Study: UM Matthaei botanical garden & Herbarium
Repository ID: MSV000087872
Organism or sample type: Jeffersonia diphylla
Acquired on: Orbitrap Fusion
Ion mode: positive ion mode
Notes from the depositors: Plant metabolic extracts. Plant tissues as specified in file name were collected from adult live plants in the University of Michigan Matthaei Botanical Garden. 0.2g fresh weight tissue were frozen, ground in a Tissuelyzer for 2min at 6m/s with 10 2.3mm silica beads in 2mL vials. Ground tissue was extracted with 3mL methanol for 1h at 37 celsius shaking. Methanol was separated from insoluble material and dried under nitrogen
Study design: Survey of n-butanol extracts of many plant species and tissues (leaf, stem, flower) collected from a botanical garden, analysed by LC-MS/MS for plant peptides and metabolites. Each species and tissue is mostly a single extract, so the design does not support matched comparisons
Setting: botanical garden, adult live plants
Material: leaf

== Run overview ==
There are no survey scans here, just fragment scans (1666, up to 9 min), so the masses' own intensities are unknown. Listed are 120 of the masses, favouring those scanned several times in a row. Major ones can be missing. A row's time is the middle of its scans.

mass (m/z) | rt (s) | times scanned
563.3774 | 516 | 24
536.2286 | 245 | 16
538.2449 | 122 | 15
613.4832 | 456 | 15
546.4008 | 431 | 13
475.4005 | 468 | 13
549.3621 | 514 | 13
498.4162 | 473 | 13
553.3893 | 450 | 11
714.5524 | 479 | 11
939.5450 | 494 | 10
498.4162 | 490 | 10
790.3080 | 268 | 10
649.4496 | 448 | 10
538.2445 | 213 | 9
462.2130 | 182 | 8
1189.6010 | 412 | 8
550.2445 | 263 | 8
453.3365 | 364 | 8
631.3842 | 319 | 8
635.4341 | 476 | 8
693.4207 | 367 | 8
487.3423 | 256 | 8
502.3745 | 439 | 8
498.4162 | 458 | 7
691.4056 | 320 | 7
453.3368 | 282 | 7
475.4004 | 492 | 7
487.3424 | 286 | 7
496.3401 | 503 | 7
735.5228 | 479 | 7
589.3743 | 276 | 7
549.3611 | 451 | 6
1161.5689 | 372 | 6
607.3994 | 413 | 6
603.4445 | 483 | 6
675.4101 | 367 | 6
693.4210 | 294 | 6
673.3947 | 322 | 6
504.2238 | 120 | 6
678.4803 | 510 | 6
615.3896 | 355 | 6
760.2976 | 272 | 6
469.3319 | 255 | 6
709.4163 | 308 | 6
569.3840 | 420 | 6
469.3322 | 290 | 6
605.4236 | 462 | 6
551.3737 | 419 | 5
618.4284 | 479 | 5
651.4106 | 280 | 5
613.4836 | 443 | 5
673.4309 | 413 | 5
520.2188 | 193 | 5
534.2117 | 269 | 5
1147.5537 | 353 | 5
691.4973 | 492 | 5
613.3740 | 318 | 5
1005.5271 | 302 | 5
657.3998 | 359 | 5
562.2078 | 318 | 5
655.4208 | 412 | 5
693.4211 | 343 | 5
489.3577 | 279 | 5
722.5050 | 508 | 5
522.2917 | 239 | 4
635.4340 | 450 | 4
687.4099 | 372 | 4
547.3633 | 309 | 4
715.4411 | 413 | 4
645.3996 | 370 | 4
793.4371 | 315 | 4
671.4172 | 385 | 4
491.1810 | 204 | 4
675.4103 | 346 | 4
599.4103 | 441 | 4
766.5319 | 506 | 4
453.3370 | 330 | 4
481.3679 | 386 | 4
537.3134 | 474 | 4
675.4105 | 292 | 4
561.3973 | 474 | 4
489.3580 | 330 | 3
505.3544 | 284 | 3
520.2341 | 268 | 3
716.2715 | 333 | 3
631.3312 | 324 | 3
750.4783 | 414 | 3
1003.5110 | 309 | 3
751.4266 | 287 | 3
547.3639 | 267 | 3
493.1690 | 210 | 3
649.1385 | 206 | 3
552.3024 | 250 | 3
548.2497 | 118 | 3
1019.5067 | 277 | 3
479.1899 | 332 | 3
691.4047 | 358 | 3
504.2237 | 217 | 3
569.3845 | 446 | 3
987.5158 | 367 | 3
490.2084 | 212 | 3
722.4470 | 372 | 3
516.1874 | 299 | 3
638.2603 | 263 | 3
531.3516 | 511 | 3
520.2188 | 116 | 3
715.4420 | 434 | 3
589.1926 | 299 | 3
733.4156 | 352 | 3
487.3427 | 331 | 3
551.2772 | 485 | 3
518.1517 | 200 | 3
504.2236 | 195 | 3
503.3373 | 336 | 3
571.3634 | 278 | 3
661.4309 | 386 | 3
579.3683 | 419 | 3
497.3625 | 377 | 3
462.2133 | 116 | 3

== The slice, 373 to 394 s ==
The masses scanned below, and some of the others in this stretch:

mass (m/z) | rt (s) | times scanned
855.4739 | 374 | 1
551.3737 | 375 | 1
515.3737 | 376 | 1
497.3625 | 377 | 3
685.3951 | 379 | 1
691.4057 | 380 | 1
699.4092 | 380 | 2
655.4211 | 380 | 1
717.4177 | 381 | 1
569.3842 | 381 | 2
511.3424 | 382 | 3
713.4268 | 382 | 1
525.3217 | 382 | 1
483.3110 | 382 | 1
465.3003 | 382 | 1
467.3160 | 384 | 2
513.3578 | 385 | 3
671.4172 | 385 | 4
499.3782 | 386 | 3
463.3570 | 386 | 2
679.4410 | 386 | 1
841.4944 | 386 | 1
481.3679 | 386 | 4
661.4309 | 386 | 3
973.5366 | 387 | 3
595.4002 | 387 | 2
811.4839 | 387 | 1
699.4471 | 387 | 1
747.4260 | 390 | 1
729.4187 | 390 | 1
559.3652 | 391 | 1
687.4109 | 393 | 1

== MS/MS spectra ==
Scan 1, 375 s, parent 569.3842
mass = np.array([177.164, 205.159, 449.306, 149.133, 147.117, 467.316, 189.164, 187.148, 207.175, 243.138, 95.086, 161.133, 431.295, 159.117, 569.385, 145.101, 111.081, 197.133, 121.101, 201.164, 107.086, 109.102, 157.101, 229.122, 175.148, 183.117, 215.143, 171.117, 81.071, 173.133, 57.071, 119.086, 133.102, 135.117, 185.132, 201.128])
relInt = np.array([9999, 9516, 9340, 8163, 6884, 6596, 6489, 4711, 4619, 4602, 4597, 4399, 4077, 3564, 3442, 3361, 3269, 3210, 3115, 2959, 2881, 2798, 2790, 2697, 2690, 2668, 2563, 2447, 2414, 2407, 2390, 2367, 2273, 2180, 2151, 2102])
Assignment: The ion is C35H53O6+.
Fragment ions:
- 57.071: C4H9+
- 81.071: C6H9+
- 95.086: C7H11+
- 107.086: C8H11+
- 109.102: C8H13+
- 111.081: C7H11O+
- 119.086: C9H11+
- 135.117: C10H15+
- 145.101: C11H13+
- 157.101: C12H13+
- 171.117: C13H15+
- 175.148: C13H19+
- 177.164: C13H21+
- 183.117: C14H15+
- 185.132: C14H17+
- 197.133: C15H17+
- 201.128: C14H17O+
- 207.175: C14H23O+
- 215.143: C15H19O+
- 229.122: C15H17O2+
- 243.138: C16H19O2+
- 449.306: C30H41O3+ (C5H12O3 lost)
- 467.316: C30H43O4+ (C5H10O2 lost)
- 569.385: C35H53O6+ (precursor)

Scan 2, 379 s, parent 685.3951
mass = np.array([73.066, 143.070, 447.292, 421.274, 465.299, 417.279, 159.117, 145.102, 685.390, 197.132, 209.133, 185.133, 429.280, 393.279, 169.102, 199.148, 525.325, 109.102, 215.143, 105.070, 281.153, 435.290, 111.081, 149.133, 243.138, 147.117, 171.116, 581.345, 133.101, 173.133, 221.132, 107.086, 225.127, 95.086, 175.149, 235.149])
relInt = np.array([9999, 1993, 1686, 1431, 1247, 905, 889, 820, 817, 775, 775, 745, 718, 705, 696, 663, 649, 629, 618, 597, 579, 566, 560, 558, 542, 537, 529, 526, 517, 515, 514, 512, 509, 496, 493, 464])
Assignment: The ion is C39H57O10+.
Fragment ions:
- 73.066: C4H9O+
- 95.086: C7H11+
- 105.070: C8H9+
- 107.086: C8H11+
- 109.102: C8H13+
- 111.081: C7H11O+
- 143.070: C7H11O3+
- 145.102: C11H13+
- 169.102: C13H13+
- 175.149: C13H19+
- 185.133: C14H17+
- 197.132: C15H17+
- 199.148: C15H19+
- 209.133: C16H17+
- 215.143: C15H19O+
- 221.132: C17H17+
- 225.127: C16H17O+
- 235.149: C18H19+
- 243.138: C16H19O2+
- 281.153: C19H21O2+
- 393.279: C27H37O2+
- 417.279: C29H37O2+
- 421.274: C28H37O3+
- 429.280: C30H37O2+
- 435.290: C29H39O3+
- 447.292: C30H39O3+
- 465.299: C30H41O4+
- 581.345: C35H49O7+ (C4H8O3 lost)
- 685.390: C39H57O10+ (precursor)

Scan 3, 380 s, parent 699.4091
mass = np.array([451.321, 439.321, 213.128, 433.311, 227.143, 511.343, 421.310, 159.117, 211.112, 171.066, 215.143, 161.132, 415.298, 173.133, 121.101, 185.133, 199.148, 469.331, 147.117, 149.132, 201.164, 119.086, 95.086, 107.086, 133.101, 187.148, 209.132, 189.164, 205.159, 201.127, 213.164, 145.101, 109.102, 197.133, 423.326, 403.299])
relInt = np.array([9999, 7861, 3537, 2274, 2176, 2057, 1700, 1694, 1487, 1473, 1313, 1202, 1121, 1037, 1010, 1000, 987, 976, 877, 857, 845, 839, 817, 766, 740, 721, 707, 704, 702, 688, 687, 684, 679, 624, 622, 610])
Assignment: Tentative composition C40H59O10+.
Fragment ions:
- 95.086: C7H11+
- 107.086: C8H11+
- 109.102: C8H13+
- 119.086: C9H11+
- 145.101: C11H13+
- 171.066: C8H11O4+
- 185.133: C14H17+
- 197.133: C15H17+
- 199.148: C15H19+
- 201.127: C14H17O+
- 209.132: C16H17+
- 211.112: C15H15O+
- 213.128: C15H17O+
- 213.164: C16H21+
- 215.143: C15H19O+
- 227.143: C16H19O+
- 403.299: C29H39O+
- 415.298: C30H39O+
- 421.310: C29H41O2+
- 423.326: C29H43O2+
- 433.311: C30H41O2+
- 439.321: C29H43O3+
- 451.321: C30H43O3+
- 469.331: C30H45O4+
- 511.343: C32H47O5+ (C8H12O5 lost)

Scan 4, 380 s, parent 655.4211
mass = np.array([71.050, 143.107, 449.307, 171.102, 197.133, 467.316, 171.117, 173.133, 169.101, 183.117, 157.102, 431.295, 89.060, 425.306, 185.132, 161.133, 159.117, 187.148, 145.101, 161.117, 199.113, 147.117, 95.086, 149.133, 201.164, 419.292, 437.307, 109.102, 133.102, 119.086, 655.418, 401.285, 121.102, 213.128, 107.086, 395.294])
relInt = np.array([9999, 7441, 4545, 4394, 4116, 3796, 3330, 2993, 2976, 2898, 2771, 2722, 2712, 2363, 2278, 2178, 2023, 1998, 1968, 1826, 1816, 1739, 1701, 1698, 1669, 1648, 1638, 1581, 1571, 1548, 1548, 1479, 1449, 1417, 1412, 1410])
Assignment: Formula candidates: C39H59O8+ 0.62. If right, neutral C39H58O8, [M+H]+. Under C39H59O8+: fragment formulas: 467.316 C30H43O4+, 449.307 C30H41O3+, 437.307 C29H41O3+, 431.295 C30H39O2+, 425.306 C28H41O3+, 401.285 C29H37O+, 395.294 C27H39O2+, 213.128 C15H17O+, 199.113 C14H15O+, 197.133 C15H17+, 185.132 C14H17+, 183.117 C14H15+, 171.117 C13H15+, 171.102 C9H15O3+, 169.101 C13H13+, 157.102 C12H13+, 145.101 C11H13+, 143.107 C8H15O2+, 119.086 C9H11+, 109.102 C8H13+, 107.086 C8H11+, 95.086 C7H11+, 71.050 C4H7O+.

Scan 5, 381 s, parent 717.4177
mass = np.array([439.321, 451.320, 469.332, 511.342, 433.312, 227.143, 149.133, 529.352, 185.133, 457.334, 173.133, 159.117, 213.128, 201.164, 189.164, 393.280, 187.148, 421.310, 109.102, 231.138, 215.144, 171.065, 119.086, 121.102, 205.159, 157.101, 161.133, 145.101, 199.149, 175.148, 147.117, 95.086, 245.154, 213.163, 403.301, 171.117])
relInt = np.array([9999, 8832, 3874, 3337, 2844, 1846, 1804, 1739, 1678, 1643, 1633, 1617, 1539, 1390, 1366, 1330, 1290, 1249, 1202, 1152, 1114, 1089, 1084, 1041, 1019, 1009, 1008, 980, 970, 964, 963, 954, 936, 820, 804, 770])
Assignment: Tentative composition C40H61O11+. A better scan would help confirm this.
Fragment ions:
- 95.086: C7H11+
- 109.102: C8H13+
- 119.086: C9H11+
- 145.101: C11H13+
- 157.101: C12H13+
- 171.065: C8H11O4+
- 171.117: C13H15+
- 175.148: C13H19+
- 185.133: C14H17+
- 199.149: C15H19+
- 213.128: C15H17O+
- 213.163: C16H21+
- 215.144: C15H19O+
- 227.143: C16H19O+
- 231.138: C15H19O2+
- 245.154: C16H21O2+
- 393.280: C27H37O2+
- 403.301: C29H39O+
- 421.310: C29H41O2+
- 433.312: C30H41O2+
- 439.321: C29H43O3+
- 451.320: C30H43O3+
- 469.332: C30H45O4+
- 511.342: C32H47O5+
- 529.352: C32H49O6+ (C8H12O5 lost)

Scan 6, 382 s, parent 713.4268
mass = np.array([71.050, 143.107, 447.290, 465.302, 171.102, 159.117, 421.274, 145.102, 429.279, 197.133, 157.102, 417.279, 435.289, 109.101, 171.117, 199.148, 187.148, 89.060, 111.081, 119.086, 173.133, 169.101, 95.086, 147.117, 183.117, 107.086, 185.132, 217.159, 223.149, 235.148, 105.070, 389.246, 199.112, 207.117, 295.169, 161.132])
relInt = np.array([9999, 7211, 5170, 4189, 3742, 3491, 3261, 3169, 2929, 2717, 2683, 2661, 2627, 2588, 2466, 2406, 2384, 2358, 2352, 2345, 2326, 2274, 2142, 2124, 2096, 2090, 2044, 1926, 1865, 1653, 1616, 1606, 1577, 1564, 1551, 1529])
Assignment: Formula candidates: C41H61O10+ 0.54. If right, neutral C41H60O10, [M+H]+. Under C41H61O10+: peaks explained: 465.302 C30H41O4+, 447.290 C30H39O3+, 435.289 C29H39O3+, 429.279 C30H37O2+, 421.274 C28H37O3+, 417.279 C29H37O2+, 389.246 C27H33O2+, 295.169 C20H23O2+, 235.148 C18H19+, 223.149 C17H19+, 217.159 C15H21O+, 207.117 C16H15+, 199.148 C15H19+, 199.112 C14H15O+, 197.133 C15H17+, 185.132 C14H17+, 183.117 C14H15+, 171.117 C13H15+, 171.102 C9H15O3+, 169.101 C13H13+, 157.102 C12H13+, 145.102 C11H13+, 143.107 C8H15O2+, 119.086 C9H11+, 111.081 C7H11O+, 109.101 C8H13+, 107.086 C8H11+, 105.070 C8H9+, 95.086 C7H11+, 71.050 C4H7O+.

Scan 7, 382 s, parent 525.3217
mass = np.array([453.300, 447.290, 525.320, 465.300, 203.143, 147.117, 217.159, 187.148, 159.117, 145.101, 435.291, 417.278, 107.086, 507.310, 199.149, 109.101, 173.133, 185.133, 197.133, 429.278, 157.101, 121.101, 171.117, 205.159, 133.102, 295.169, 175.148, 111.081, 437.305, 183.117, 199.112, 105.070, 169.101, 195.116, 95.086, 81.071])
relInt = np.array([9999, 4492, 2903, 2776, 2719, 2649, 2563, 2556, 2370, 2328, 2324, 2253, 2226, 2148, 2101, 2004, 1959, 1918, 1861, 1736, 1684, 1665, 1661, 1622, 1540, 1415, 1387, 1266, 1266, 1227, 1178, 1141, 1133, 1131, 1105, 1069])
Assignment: Tentative composition C32H45O6+.
Fragment ions:
- 81.071: C6H9+
- 95.086: C7H11+
- 105.070: C8H9+
- 107.086: C8H11+
- 109.101: C8H13+
- 111.081: C7H11O+
- 145.101: C11H13+
- 157.101: C12H13+
- 169.101: C13H13+
- 171.117: C13H15+
- 175.148: C13H19+
- 183.117: C14H15+
- 185.133: C14H17+
- 195.116: C15H15+
- 197.133: C15H17+
- 199.112: C14H15O+
- 199.149: C15H19+
- 203.143: C14H19O+
- 217.159: C15H21O+
- 295.169: C20H23O2+
- 417.278: C29H37O2+ (C3H8O4 lost)
- 429.278: C30H37O2+
- 435.291: C29H39O3+ (C3H6O3 lost)
- 437.305: C29H41O3+ (C3H4O3 lost)
- 447.290: C30H39O3+ (C2H6O3 lost)
- 453.300: C29H41O4+ (C3H4O2 lost)
- 465.300: C30H41O4+ (C2H4O2 lost)
- 507.310: C32H43O5+ (H2O lost)
- 525.320: C32H45O6+ (precursor)

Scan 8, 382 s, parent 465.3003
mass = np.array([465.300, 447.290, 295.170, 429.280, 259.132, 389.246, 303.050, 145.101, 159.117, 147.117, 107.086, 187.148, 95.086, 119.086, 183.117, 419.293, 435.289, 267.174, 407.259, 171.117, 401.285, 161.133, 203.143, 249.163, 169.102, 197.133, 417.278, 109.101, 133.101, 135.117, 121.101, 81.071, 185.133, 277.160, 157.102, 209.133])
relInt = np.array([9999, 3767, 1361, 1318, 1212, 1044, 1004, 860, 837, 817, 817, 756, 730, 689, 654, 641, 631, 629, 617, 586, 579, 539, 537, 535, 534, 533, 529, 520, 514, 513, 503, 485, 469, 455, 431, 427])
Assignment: Tentative composition C30H41O4+.
Fragment ions:
- 81.071: C6H9+
- 95.086: C7H11+
- 107.086: C8H11+
- 109.101: C8H13+
- 119.086: C9H11+
- 135.117: C10H15+
- 145.101: C11H13+
- 157.102: C12H13+
- 169.102: C13H13+
- 171.117: C13H15+
- 183.117: C14H15+
- 185.133: C14H17+
- 197.133: C15H17+
- 203.143: C14H19O+
- 209.133: C16H17+
- 249.163: C19H21+
- 259.132: C16H19O3+
- 267.174: C19H23O+ (C11H18O3 lost)
- 277.160: C20H21O+ (C10H20O3 lost)
- 295.170: C20H23O2+ (C10H18O2 lost)
- 389.246: C27H33O2+ (C3H8O2 lost)
- 401.285: C29H37O+ (CH2O2 + H2O lost)
- 407.259: C27H35O3+ (C3H6O lost)
- 417.278: C29H37O2+ (CH4O2 lost)
- 419.293: C29H39O2+ (CH2O2 lost)
- 429.280: C30H37O2+ (2 H2O lost)
- 435.289: C29H39O3+ (CH2O lost)
- 447.290: C30H39O3+ (H2O lost)
- 465.300: C30H41O4+ (precursor)

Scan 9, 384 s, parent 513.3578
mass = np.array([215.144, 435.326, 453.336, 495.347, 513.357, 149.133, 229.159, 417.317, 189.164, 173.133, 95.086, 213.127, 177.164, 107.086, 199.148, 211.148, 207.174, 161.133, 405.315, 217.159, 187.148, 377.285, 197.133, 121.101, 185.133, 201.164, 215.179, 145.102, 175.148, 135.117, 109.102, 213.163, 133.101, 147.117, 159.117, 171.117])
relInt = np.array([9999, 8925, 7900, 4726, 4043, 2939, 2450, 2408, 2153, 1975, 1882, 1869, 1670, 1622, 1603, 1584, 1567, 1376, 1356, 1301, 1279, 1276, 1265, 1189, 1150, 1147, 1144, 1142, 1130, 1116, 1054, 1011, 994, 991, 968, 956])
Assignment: The ion is C32H49O5+.
Fragment ions:
- 95.086: C7H11+
- 107.086: C8H11+
- 109.102: C8H13+
- 135.117: C10H15+
- 145.102: C11H13+
- 171.117: C13H15+
- 175.148: C13H19+
- 177.164: C13H21+
- 185.133: C14H17+
- 197.133: C15H17+
- 199.148: C15H19+
- 207.174: C14H23O+
- 211.148: C16H19+
- 213.127: C15H17O+
- 213.163: C16H21+
- 215.144: C15H19O+
- 215.179: C16H23+
- 217.159: C15H21O+
- 229.159: C16H21O+
- 377.285: C27H37O+ (C5H12O4 lost)
- 405.315: C29H41O+ (C3H8O4 lost)
- 417.317: C30H41O+
- 435.326: C30H43O2+ (C2H6O3 lost)
- 453.336: C30H45O3+ (C2H4O2 lost)
- 495.347: C32H47O4+ (H2O lost)
- 513.357: C32H49O5+ (precursor)

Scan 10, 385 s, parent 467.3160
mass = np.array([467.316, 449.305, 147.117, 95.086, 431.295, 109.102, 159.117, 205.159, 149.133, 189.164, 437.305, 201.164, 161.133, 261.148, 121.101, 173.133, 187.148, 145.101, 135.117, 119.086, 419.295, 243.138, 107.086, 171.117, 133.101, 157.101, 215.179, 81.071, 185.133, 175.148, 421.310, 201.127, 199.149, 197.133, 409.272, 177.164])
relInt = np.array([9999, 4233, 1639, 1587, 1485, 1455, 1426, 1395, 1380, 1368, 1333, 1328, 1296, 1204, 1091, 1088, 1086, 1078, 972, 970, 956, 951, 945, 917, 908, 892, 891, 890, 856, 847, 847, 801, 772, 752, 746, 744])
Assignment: The ion is C30H43O4+.
Fragment ions:
- 81.071: C6H9+
- 95.086: C7H11+
- 107.086: C8H11+
- 109.102: C8H13+
- 119.086: C9H11+
- 135.117: C10H15+
- 145.101: C11H13+
- 157.101: C12H13+
- 171.117: C13H15+
- 175.148: C13H19+
- 177.164: C13H21+
- 185.133: C14H17+
- 197.133: C15H17+
- 199.149: C15H19+
- 201.127: C14H17O+
- 215.179: C16H23+
- 243.138: C16H19O2+
- 261.148: C16H21O3+
- 409.272: C27H37O3+ (C3H6O lost)
- 419.295: C29H39O2+ (CH4O2 lost)
- 421.310: C29H41O2+ (CH2O2 lost)
- 431.295: C30H39O2+ (2 H2O lost)
- 437.305: C29H41O3+ (CH2O lost)
- 449.305: C30H41O3+ (H2O lost)
- 467.316: C30H43O4+ (precursor)

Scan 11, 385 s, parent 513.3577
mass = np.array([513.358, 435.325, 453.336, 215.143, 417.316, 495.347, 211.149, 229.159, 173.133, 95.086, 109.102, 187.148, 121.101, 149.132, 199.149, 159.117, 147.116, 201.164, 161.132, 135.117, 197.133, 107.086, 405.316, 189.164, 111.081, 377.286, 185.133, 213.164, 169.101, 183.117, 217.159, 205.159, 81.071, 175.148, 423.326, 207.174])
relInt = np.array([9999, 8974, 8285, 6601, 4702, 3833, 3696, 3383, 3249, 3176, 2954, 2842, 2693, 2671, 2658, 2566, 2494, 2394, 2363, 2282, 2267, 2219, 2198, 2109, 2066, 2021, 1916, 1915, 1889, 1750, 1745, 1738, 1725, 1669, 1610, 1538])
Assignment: The ion is C32H49O5+.
Fragment ions:
- 81.071: C6H9+
- 95.086: C7H11+
- 107.086: C8H11+
- 109.102: C8H13+
- 111.081: C7H11O+
- 135.117: C10H15+
- 169.101: C13H13+
- 175.148: C13H19+
- 183.117: C14H15+
- 185.133: C14H17+
- 197.133: C15H17+
- 199.149: C15H19+
- 207.174: C14H23O+
- 211.149: C16H19+
- 213.164: C16H21+
- 215.143: C15H19O+
- 217.159: C15H21O+
- 229.159: C16H21O+
- 377.286: C27H37O+ (C5H12O4 lost)
- 405.316: C29H41O+ (C3H8O4 lost)
- 417.316: C30H41O+
- 423.326: C29H43O2+ (C3H6O3 lost)
- 435.325: C30H43O2+ (C2H6O3 lost)
- 453.336: C30H45O3+ (C2H4O2 lost)
- 495.347: C32H47O4+ (H2O lost)
- 513.358: C32H49O5+ (precursor)

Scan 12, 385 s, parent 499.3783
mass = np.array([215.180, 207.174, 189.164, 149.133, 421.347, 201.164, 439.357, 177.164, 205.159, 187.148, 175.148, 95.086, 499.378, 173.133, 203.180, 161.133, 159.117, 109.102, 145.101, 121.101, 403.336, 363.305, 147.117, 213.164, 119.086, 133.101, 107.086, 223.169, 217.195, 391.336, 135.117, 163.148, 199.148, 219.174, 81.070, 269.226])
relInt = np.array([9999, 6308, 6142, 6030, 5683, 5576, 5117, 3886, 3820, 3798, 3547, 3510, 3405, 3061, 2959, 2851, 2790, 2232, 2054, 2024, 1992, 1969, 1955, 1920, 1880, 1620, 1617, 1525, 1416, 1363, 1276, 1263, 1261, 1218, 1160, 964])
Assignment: The ion is C32H51O4+.
Fragment ions:
- 81.070: C6H9+
- 95.086: C7H11+
- 107.086: C8H11+
- 109.102: C8H13+
- 119.086: C9H11+
- 135.117: C10H15+
- 145.101: C11H13+
- 163.148: C12H19+
- 175.148: C13H19+
- 177.164: C13H21+
- 199.148: C15H19+
- 203.180: C15H23+
- 207.174: C14H23O+
- 213.164: C16H21+
- 215.180: C16H23+
- 217.195: C16H25+
- 219.174: C15H23O+
- 223.169: C14H23O2+
- 269.226: C20H29+
- 363.305: C27H39+ (C5H12O4 lost)
- 391.336: C29H43+ (C3H8O4 lost)
- 403.336: C30H43+
- 421.347: C30H45O+ (C2H6O3 lost)
- 439.357: C30H47O2+ (C2H4O2 lost)
- 499.378: C32H51O4+ (precursor)

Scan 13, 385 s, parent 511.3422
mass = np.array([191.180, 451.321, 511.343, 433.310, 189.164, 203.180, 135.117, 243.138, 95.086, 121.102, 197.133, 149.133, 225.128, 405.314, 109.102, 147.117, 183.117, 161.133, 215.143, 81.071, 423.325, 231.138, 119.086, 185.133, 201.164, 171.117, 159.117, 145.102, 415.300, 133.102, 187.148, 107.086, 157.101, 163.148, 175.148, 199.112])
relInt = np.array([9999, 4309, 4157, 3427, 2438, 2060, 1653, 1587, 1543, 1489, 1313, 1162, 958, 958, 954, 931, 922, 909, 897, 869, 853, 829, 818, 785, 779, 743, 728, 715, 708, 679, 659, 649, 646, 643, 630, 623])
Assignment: The ion is C32H47O5+. Class: Prenol lipids. May be an in-source fragment.
Fragment ions:
- 81.071: C6H9+
- 95.086: C7H11+
- 107.086: C8H11+
- 109.102: C8H13+
- 119.086: C9H11+
- 135.117: C10H15+
- 145.102: C11H13+
- 157.101: C12H13+
- 163.148: C12H19+
- 171.117: C13H15+
- 175.148: C13H19+
- 183.117: C14H15+
- 185.133: C14H17+
- 191.180: C14H23+
- 197.133: C15H17+
- 199.112: C14H15O+
- 203.180: C15H23+
- 215.143: C15H19O+
- 225.128: C16H17O+
- 231.138: C15H19O2+
- 243.138: C16H19O2+
- 405.314: C29H41O+ (C3H6O4 lost)
- 415.300: C30H39O+
- 423.325: C29H43O2+ (C3H4O3 lost)
- 433.310: C30H41O2+ (C2H6O3 lost)
- 451.321: C30H43O3+ (C2H4O2 lost)
- 511.343: C32H47O5+ (precursor)

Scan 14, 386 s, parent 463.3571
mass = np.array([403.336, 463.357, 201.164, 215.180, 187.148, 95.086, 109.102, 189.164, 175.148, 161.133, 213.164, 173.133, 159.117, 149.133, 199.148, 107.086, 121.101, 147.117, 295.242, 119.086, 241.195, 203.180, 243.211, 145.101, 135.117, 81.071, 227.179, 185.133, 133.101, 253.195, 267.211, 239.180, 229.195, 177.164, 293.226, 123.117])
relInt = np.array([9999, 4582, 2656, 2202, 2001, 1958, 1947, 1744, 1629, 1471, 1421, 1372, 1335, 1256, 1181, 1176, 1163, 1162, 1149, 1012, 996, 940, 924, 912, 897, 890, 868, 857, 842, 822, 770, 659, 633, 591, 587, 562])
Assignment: The ion is C32H47O2+.
Fragment ions:
- 81.071: C6H9+
- 95.086: C7H11+
- 107.086: C8H11+
- 109.102: C8H13+
- 119.086: C9H11+
- 123.117: C9H15+
- 135.117: C10H15+
- 145.101: C11H13+
- 175.148: C13H19+
- 177.164: C13H21+
- 185.133: C14H17+
- 199.148: C15H19+
- 203.180: C15H23+
- 213.164: C16H21+
- 215.180: C16H23+
- 227.179: C17H23+
- 229.195: C17H25+
- 239.180: C18H23+
- 241.195: C18H25+
- 243.211: C18H27+
- 253.195: C19H25+
- 267.211: C20H27+ (C12H20O2 lost)
- 293.226: C22H29+ (C10H18O2 lost)
- 295.242: C22H31+ (C10H16O2 lost)
- 403.336: C30H43+ (C2H4O2 lost)
- 463.357: C32H47O2+ (precursor)

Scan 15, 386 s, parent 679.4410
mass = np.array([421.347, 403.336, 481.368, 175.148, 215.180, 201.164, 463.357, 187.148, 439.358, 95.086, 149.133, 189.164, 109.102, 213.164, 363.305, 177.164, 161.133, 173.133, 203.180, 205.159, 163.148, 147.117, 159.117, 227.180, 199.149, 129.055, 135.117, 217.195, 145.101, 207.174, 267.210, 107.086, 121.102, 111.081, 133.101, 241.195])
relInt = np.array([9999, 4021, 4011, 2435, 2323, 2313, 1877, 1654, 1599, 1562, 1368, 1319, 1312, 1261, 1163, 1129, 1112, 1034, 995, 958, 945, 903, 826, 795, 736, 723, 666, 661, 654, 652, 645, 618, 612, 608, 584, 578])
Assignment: Ion C38H63O10+, likely [M+H]+ of C38H62O10; structure open.
Fragment ions:
- 95.086: C7H11+
- 107.086: C8H11+
- 109.102: C8H13+
- 111.081: C7H11O+
- 129.055: C6H9O3+
- 135.117: C10H15+
- 145.101: C11H13+
- 163.148: C12H19+
- 175.148: C13H19+
- 177.164: C13H21+
- 199.149: C15H19+
- 203.180: C15H23+
- 207.174: C14H23O+
- 213.164: C16H21+
- 215.180: C16H23+
- 217.195: C16H25+
- 227.180: C17H23+
- 241.195: C18H25+
- 267.210: C20H27+
- 363.305: C27H39+
- 421.347: C30H45O+
- 439.358: C30H47O2+
- 481.368: C32H49O3+ (C6H14O7 lost)

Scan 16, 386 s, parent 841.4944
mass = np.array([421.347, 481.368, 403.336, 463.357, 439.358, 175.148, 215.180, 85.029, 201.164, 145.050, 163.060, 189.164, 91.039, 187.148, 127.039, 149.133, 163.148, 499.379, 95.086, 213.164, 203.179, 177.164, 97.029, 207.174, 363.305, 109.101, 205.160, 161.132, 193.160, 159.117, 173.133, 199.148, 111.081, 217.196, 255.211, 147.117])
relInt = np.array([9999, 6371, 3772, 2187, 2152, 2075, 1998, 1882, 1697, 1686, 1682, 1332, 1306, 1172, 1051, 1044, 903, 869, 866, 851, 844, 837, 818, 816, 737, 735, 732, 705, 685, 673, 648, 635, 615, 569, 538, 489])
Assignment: Ion C44H73O15+, likely [M+H]+ of C44H72O15; structure open.
Fragment ions:
- 85.029: C4H5O2+
- 91.039: C3H7O3+
- 95.086: C7H11+
- 97.029: C5H5O2+
- 109.101: C8H13+
- 111.081: C7H11O+
- 127.039: C6H7O3+
- 145.050: C6H9O4+
- 163.060: C6H11O5+
- 163.148: C12H19+
- 175.148: C13H19+
- 177.164: C13H21+
- 193.160: C13H21O+
- 199.148: C15H19+
- 203.179: C15H23+
- 207.174: C14H23O+
- 213.164: C16H21+
- 215.180: C16H23+
- 217.196: C16H25+
- 255.211: C19H27+
- 363.305: C27H39+
- 403.336: C30H43+
- 421.347: C30H45O+
- 439.358: C30H47O2+
- 463.357: C32H47O2+
- 481.368: C32H49O3+
- 499.379: C32H51O4+

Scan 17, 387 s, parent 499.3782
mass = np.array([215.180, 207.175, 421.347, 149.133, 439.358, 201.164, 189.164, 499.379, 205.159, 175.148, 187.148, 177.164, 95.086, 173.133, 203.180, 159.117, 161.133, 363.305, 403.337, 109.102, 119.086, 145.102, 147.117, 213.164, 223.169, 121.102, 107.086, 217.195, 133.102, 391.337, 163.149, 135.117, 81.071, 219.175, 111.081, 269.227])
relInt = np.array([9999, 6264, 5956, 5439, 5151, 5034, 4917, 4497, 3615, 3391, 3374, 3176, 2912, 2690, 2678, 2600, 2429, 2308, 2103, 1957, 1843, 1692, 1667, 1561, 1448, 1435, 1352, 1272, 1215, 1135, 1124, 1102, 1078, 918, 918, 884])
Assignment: The ion is C32H51O4+. Class: Prenol lipids.
Fragment ions:
- 81.071: C6H9+
- 95.086: C7H11+
- 107.086: C8H11+
- 109.102: C8H13+
- 111.081: C7H11O+
- 119.086: C9H11+
- 135.117: C10H15+
- 145.102: C11H13+
- 163.149: C12H19+
- 175.148: C13H19+
- 177.164: C13H21+
- 203.180: C15H23+
- 207.175: C14H23O+
- 213.164: C16H21+
- 215.180: C16H23+
- 217.195: C16H25+
- 219.175: C15H23O+
- 223.169: C14H23O2+
- 269.227: C20H29+
- 363.305: C27H39+ (C5H12O4 lost)
- 391.337: C29H43+ (C3H8O4 lost)
- 403.337: C30H43+
- 421.347: C30H45O+ (C2H6O3 lost)
- 439.358: C30H47O2+ (C2H4O2 lost)
- 499.379: C32H51O4+ (precursor)

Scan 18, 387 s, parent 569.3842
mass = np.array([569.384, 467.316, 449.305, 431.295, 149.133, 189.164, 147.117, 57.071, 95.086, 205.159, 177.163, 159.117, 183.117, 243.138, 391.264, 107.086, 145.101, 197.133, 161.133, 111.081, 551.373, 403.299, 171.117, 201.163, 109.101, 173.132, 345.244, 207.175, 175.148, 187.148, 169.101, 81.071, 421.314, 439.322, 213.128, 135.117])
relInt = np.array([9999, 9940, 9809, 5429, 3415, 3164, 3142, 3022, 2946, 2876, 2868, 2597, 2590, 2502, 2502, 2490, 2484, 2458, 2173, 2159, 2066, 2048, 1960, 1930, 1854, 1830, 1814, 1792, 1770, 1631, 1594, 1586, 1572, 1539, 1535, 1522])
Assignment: The ion is C35H53O6+.
Fragment ions:
- 57.071: C4H9+
- 81.071: C6H9+
- 95.086: C7H11+
- 107.086: C8H11+
- 109.101: C8H13+
- 111.081: C7H11O+
- 135.117: C10H15+
- 145.101: C11H13+
- 169.101: C13H13+
- 171.117: C13H15+
- 175.148: C13H19+
- 177.163: C13H21+
- 183.117: C14H15+
- 197.133: C15H17+
- 207.175: C14H23O+
- 213.128: C15H17O+
- 243.138: C16H19O2+
- 345.244: C22H33O3+
- 391.264: C27H35O2+ (C8H18O4 lost)
- 403.299: C29H39O+ (C6H14O5 lost)
- 439.322: C29H43O3+ (C6H10O3 lost)
- 449.305: C30H41O3+ (C5H12O3 lost)
- 467.316: C30H43O4+ (C5H10O2 lost)
- 551.373: C35H51O5+ (H2O lost)
- 569.384: C35H53O6+ (precursor)

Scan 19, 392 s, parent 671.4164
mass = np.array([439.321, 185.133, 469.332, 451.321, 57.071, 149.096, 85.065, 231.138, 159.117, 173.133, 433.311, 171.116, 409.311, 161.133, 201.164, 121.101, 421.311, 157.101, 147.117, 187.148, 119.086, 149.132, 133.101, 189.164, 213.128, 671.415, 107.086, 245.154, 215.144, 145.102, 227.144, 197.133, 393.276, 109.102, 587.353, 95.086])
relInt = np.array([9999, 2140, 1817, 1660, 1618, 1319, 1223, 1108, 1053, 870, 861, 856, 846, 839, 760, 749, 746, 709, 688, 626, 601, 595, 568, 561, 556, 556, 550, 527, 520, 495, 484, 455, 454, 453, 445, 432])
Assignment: Formula candidates: C39H59O9+ 0.53. If right, neutral C39H58O9, [M+H]+. Under C39H59O9+: peaks explained: 469.332 C30H45O4+, 451.321 C30H43O3+, 439.321 C29H43O3+, 433.311 C30H41O2+, 421.311 C29H41O2+, 409.311 C28H41O2+, 245.154 C16H21O2+, 231.138 C15H19O2+, 227.144 C16H19O+, 215.144 C15H19O+, 213.128 C15H17O+, 197.133 C15H17+, 185.133 C14H17+, 171.116 C13H15+, 157.101 C12H13+, 149.096 C10H13O+, 145.102 C11H13+, 119.086 C9H11+, 109.102 C8H13+, 107.086 C8H11+, 95.086 C7H11+, 85.065 C5H9O+, 57.071 C4H9+.

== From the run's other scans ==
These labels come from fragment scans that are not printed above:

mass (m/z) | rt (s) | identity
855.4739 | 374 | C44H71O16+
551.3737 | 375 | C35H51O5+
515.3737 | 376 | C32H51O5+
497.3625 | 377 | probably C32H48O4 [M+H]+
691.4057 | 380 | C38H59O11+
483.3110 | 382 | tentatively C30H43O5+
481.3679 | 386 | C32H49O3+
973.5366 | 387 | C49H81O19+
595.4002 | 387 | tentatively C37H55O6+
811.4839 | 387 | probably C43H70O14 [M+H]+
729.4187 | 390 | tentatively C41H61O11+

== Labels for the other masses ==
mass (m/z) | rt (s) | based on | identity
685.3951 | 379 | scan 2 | C39H57O10+
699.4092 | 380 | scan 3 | tentatively C40H59O10+
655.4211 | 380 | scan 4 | unknown
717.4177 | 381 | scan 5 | tentatively C40H61O11+
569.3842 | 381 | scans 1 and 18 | C35H53O6+
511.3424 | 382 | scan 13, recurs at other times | C32H47O5+ (perhaps background, or a peak's tail)
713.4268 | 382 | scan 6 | unknown
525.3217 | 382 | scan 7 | tentatively C32H45O6+
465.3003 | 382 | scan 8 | tentatively C30H41O4+
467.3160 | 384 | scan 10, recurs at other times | C30H43O4+ (perhaps background, or a peak's tail)
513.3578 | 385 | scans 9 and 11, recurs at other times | C32H49O5+ (perhaps background, or a peak's tail)
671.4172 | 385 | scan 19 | unknown
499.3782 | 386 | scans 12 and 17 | C32H51O4+
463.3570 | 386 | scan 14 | C32H47O2+
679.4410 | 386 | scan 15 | probably C38H62O10 [M+H]+
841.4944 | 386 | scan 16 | probably C44H72O15 [M+H]+
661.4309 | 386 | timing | probably [M+H-H2O]+ of the molecule that gives 679.4410 (C38H62O10)
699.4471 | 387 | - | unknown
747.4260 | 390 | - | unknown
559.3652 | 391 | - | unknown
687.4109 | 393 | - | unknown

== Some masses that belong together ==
- At 386 s, 2 masses probably come from one molecule, C38H62O10: 679.4410 [M+H]+ and 661.4309 [M+H-H2O]+.